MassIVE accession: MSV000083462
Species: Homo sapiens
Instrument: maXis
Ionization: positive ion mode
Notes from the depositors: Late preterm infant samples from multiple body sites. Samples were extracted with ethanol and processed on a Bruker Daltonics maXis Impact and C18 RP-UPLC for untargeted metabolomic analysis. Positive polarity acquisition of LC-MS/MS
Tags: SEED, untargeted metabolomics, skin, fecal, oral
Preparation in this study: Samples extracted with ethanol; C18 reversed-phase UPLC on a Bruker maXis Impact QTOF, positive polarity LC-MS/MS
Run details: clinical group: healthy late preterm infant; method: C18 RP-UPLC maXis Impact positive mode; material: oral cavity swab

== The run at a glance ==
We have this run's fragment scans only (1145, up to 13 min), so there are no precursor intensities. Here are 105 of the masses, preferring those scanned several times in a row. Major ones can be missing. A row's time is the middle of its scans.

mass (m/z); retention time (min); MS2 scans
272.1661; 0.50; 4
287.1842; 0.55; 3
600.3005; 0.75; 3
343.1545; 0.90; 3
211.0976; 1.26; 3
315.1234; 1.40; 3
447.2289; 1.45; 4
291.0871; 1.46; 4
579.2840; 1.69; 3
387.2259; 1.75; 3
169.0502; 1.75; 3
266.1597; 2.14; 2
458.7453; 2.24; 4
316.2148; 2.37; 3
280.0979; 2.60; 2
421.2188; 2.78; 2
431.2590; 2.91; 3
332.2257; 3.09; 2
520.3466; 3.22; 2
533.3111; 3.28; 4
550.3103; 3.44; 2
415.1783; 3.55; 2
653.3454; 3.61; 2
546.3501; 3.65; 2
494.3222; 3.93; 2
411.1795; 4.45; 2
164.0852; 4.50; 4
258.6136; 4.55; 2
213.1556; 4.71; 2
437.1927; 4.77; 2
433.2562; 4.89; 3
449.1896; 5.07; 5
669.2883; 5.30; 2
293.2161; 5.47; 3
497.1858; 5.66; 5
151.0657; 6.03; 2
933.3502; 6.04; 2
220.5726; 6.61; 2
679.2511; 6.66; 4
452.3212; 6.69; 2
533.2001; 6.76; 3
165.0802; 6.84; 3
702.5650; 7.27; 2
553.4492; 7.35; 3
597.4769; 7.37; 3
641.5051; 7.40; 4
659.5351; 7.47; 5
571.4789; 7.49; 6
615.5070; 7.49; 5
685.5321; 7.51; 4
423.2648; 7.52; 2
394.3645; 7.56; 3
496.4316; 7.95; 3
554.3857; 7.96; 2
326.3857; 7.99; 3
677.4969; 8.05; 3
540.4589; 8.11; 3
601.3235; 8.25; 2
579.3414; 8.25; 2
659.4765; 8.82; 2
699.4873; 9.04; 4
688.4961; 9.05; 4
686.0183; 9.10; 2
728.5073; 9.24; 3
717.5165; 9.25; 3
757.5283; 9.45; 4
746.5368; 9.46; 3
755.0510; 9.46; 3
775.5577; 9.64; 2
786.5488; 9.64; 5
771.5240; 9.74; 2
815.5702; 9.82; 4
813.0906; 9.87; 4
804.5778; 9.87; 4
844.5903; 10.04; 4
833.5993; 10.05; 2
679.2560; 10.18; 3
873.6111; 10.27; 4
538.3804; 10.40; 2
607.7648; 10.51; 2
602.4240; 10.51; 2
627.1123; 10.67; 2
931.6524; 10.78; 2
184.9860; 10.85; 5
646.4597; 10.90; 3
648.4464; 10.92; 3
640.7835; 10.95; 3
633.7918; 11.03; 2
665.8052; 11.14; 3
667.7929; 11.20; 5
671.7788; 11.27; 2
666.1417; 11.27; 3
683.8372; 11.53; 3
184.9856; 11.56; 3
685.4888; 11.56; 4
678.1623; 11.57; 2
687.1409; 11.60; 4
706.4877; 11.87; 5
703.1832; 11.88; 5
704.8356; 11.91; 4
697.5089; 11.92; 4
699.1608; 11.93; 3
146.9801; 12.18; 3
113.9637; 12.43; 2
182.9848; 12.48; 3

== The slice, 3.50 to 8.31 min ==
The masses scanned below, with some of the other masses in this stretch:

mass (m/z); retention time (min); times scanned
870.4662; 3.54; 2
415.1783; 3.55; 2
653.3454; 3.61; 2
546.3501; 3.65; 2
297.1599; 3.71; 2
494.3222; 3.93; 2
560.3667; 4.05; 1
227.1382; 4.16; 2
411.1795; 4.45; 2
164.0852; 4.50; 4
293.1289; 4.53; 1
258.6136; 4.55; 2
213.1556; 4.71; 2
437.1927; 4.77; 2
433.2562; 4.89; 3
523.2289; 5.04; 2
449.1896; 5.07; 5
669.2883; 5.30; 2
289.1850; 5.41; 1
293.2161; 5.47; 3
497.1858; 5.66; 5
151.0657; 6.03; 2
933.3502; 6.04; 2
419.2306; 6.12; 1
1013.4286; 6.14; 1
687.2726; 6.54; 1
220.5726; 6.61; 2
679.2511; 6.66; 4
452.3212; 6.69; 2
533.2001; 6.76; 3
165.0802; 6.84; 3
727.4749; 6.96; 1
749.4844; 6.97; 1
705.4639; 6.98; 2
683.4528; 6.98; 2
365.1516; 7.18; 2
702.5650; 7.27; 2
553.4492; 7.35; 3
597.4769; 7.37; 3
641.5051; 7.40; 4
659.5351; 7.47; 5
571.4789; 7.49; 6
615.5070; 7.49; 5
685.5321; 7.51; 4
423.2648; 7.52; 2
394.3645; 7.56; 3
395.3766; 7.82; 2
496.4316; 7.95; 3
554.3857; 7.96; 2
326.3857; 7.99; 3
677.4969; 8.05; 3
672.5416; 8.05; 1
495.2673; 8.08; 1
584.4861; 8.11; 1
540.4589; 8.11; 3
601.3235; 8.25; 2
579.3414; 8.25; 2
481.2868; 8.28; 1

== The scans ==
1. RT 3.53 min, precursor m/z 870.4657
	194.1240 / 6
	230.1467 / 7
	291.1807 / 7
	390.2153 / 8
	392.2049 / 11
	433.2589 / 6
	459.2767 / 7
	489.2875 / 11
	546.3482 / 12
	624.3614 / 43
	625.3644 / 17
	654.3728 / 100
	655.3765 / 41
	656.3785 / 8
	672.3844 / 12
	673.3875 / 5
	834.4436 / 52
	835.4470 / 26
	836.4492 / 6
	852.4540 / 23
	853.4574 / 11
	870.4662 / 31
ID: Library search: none. Formula: undetermined. Mass differences fit H2O to 852.4540, 2 H2O to 834.4436.

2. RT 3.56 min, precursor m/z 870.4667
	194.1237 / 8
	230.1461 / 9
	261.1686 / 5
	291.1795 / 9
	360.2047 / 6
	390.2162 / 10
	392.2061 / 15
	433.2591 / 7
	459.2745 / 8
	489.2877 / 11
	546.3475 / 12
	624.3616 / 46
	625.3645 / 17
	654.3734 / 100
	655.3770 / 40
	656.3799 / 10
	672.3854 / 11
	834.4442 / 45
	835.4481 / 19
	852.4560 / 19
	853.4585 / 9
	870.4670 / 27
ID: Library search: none. Formula: undetermined. Mass differences fit H2O to 852.4560, 2 H2O to 834.4442.

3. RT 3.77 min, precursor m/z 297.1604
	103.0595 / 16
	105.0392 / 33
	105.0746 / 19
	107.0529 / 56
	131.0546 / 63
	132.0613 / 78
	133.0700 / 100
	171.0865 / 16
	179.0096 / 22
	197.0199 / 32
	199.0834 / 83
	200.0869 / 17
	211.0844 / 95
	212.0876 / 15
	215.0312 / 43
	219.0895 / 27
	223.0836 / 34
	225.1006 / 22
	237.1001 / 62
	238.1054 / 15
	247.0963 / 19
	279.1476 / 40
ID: Best ion formula, uncertain: C18H21N2O2+. This scan alone may not settle the call. Some main peaks are unassigned, so the spectrum may be mixed.

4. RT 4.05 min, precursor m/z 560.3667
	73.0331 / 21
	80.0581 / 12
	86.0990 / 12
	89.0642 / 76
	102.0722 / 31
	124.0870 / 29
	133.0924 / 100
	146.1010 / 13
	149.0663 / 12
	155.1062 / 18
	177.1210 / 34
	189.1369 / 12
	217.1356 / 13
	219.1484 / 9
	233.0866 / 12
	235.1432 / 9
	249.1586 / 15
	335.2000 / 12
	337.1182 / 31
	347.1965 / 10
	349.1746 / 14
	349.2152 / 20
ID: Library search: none. Formula: undetermined.

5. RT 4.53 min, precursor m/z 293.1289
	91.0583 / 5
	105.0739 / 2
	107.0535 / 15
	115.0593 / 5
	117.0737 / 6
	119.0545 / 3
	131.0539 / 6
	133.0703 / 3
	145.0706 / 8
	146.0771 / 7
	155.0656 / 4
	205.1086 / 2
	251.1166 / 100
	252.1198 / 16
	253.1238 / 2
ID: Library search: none. Ranked ion formulas (unconfirmed): C18H17N2O2+ 0.10.

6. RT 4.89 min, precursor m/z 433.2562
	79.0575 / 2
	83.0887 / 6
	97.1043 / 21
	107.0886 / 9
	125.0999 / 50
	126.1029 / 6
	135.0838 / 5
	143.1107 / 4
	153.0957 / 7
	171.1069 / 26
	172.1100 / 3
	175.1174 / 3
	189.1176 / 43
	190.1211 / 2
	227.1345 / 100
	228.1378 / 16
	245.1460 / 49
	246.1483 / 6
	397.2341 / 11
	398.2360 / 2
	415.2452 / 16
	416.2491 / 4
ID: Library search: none. Formula: undetermined. Mass differences fit H2O to 415.2452, 2 H2O to 397.2341.

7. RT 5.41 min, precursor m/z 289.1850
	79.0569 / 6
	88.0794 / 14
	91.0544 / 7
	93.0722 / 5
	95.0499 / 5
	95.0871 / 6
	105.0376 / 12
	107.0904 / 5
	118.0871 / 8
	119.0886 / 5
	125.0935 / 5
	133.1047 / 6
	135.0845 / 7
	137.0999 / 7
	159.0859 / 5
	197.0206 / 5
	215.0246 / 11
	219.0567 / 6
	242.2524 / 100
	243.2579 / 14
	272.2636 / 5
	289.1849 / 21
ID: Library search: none. Formula: undetermined. Small ions: 118.0871 C5H12NO2+.

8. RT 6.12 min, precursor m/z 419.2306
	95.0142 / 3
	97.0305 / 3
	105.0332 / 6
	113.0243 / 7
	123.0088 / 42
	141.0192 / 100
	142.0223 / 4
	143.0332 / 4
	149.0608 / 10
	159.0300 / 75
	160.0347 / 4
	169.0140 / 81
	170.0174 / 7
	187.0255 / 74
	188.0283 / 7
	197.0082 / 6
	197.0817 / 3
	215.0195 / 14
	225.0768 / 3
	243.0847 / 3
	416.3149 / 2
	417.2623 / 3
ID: Best ion formula, uncertain: C21H36KN2O4+. This ion alone may not settle the call.
Peaks:
  105.0332 C7H5O+
  113.0243 C5H5O3+
  141.0192 C6H5O4+
  143.0332 C6H7O4+
  149.0608 C9H9O2+

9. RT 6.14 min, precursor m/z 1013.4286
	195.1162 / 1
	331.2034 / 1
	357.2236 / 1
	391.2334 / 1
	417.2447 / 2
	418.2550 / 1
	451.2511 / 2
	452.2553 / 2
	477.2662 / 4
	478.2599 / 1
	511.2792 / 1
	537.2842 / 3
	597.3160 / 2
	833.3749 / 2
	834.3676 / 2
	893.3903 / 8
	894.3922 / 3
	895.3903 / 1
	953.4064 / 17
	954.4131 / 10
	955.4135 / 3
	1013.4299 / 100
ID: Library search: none. Formula: undetermined. Mass differences fit C2H4O2 to 953.4064.

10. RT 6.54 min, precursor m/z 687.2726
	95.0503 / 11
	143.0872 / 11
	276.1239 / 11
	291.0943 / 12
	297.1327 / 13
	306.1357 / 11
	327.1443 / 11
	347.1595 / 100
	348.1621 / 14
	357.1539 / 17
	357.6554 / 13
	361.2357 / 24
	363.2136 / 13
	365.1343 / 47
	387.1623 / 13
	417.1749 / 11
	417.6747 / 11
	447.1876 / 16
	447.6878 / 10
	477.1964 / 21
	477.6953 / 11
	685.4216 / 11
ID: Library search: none. Formula: undetermined.

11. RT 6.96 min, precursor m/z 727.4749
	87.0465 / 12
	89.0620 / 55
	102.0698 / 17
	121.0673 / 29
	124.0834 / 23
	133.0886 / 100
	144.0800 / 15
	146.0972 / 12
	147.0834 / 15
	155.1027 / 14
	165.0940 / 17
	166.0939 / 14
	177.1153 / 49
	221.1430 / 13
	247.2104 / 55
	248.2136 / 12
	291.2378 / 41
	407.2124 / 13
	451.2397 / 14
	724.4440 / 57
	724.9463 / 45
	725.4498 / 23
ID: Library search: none. Formula: undetermined. Small ions: 146.0972 C10H12N+, 144.0800 C10H10N+.

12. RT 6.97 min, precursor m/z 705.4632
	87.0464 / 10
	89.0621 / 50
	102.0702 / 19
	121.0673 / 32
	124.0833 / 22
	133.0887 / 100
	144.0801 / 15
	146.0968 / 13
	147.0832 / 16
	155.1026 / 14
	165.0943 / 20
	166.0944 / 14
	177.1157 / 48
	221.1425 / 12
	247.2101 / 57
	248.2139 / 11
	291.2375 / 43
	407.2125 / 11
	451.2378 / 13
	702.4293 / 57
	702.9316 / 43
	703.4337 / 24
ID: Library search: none. Formula: undetermined. Small ions: 146.0968 C10H12N+, 144.0801 C10H10N+.

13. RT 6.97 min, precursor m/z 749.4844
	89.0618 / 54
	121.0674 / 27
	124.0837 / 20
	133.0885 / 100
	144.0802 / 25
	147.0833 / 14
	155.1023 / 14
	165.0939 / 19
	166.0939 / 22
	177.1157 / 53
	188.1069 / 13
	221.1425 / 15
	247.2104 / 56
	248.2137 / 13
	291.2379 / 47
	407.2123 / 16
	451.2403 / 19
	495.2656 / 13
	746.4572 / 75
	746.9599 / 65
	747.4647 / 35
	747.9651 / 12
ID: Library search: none. Formula: undetermined. Small ions: 144.0802 C10H10N+.

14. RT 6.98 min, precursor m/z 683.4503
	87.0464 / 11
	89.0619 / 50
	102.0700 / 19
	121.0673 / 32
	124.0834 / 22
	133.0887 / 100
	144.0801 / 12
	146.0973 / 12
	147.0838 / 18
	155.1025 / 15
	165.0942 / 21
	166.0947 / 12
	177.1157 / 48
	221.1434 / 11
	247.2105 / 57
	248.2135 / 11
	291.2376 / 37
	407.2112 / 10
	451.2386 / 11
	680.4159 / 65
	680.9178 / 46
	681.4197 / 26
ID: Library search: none. Formula: undetermined. Small ions: 146.0973 C10H12N+, 144.0801 C10H10N+.

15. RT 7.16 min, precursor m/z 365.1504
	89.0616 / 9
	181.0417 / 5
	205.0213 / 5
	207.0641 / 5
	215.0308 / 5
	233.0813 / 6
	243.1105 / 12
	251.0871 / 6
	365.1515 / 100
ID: Best ion formula, uncertain: C16H26N2NaO4S+.
Peaks:
  181.0417 C6H10N2NaOS+
  205.0213 C7H6N2NaO4+
  207.0641 C9H12NaO4+
  233.0813 C8H18NaO4S+
  243.1105 C12H16N2NaO2+
  365.1515 precursor

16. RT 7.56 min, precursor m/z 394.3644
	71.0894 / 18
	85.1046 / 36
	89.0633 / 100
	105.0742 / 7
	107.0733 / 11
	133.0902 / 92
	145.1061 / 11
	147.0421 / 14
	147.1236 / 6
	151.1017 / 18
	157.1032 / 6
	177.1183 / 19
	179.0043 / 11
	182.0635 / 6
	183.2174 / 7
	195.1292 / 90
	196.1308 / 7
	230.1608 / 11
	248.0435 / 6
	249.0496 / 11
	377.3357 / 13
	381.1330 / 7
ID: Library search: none. Formula: undetermined. Small ions: 147.1236 C5H15N4O+.

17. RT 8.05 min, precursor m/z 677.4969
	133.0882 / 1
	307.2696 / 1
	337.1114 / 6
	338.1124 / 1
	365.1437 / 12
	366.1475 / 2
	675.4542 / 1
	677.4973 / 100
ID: Best ion formula, uncertain: C38H70NaO8+. This ion alone may not settle the call.

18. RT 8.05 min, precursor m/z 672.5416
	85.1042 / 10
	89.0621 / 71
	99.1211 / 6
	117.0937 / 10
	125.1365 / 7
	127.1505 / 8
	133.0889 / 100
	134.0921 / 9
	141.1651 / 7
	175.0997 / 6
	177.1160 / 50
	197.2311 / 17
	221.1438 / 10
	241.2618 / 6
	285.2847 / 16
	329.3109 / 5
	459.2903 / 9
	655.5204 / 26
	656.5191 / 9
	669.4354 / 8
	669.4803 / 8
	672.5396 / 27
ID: Best ion formula, uncertain: C38H74NO8+. This scan alone may not settle the call.

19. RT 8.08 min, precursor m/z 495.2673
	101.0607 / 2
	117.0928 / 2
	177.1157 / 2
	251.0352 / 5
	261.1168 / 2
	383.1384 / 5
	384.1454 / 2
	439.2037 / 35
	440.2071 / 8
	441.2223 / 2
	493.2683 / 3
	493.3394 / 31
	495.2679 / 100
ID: Best ion formula, uncertain: C30H40O4P+. This scan alone may not settle the call.

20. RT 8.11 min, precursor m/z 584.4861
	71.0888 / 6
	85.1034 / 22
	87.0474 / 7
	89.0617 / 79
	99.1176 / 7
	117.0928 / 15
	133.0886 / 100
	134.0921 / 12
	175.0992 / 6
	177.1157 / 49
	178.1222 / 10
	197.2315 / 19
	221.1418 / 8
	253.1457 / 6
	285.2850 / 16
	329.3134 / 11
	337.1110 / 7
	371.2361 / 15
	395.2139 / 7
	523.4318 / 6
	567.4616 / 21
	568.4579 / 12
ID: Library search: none. Formula: undetermined. Mass differences fit NH3 to 567.4616. Small ions: 99.1176 C7H15+.

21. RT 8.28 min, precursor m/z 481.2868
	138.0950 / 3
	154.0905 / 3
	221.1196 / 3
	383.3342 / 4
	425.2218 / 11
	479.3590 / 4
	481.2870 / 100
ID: Best ion formula, uncertain: C32H37N2O2+. This scan alone may not settle the call.

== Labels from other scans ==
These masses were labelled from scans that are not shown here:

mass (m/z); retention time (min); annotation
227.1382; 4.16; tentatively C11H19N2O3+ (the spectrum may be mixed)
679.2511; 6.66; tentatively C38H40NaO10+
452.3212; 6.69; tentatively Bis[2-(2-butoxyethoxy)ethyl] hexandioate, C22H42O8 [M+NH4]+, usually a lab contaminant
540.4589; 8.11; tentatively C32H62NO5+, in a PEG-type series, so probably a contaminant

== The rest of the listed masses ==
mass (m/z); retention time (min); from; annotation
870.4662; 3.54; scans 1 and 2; unknown
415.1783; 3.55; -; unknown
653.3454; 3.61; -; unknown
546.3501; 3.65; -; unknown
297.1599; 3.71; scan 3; tentatively C18H21N2O2+ (the spectrum may be mixed)
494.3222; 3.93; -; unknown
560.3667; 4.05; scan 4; unknown
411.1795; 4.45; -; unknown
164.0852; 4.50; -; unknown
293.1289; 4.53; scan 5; unknown
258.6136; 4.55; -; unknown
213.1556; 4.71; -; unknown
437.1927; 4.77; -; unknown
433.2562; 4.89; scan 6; unknown
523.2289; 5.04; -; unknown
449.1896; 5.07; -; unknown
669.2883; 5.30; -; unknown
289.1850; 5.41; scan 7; unknown
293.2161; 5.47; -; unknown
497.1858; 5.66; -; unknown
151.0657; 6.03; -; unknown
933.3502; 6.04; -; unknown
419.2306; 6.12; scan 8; tentatively C21H36KN2O4+
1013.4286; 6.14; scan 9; unknown
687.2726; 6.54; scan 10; unknown
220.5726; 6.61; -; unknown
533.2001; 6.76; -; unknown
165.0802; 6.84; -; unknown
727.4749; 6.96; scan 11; unknown
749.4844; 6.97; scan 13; unknown
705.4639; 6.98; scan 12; unknown
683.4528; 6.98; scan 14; unknown
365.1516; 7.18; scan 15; tentatively C16H26N2NaO4S+
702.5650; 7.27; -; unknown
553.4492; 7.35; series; probably an ethoxylated polymer, one of a series with steps of C2H4O
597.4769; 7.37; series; probably an ethoxylated polymer, one of a series with steps of C2H4O
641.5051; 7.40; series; probably an ethoxylated polymer, one of a series with steps of C2H4O
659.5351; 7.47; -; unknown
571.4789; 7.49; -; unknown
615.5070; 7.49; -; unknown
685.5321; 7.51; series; probably an ethoxylated polymer, one of a series with steps of C2H4O
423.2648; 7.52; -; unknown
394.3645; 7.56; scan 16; unknown
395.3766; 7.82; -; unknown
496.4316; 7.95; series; probably an ethoxylated polymer, one of a series with steps of C2H4O
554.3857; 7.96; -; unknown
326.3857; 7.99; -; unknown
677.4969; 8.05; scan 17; tentatively C38H70NaO8+
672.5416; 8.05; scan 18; tentatively C38H74NO8+, in a PEG-type series, so probably a contaminant
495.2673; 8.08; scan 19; tentatively C30H40O4P+
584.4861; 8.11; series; probably an ethoxylated polymer, one of a series with steps of C2H4O
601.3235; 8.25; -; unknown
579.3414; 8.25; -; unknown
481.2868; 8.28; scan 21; tentatively C32H37N2O2+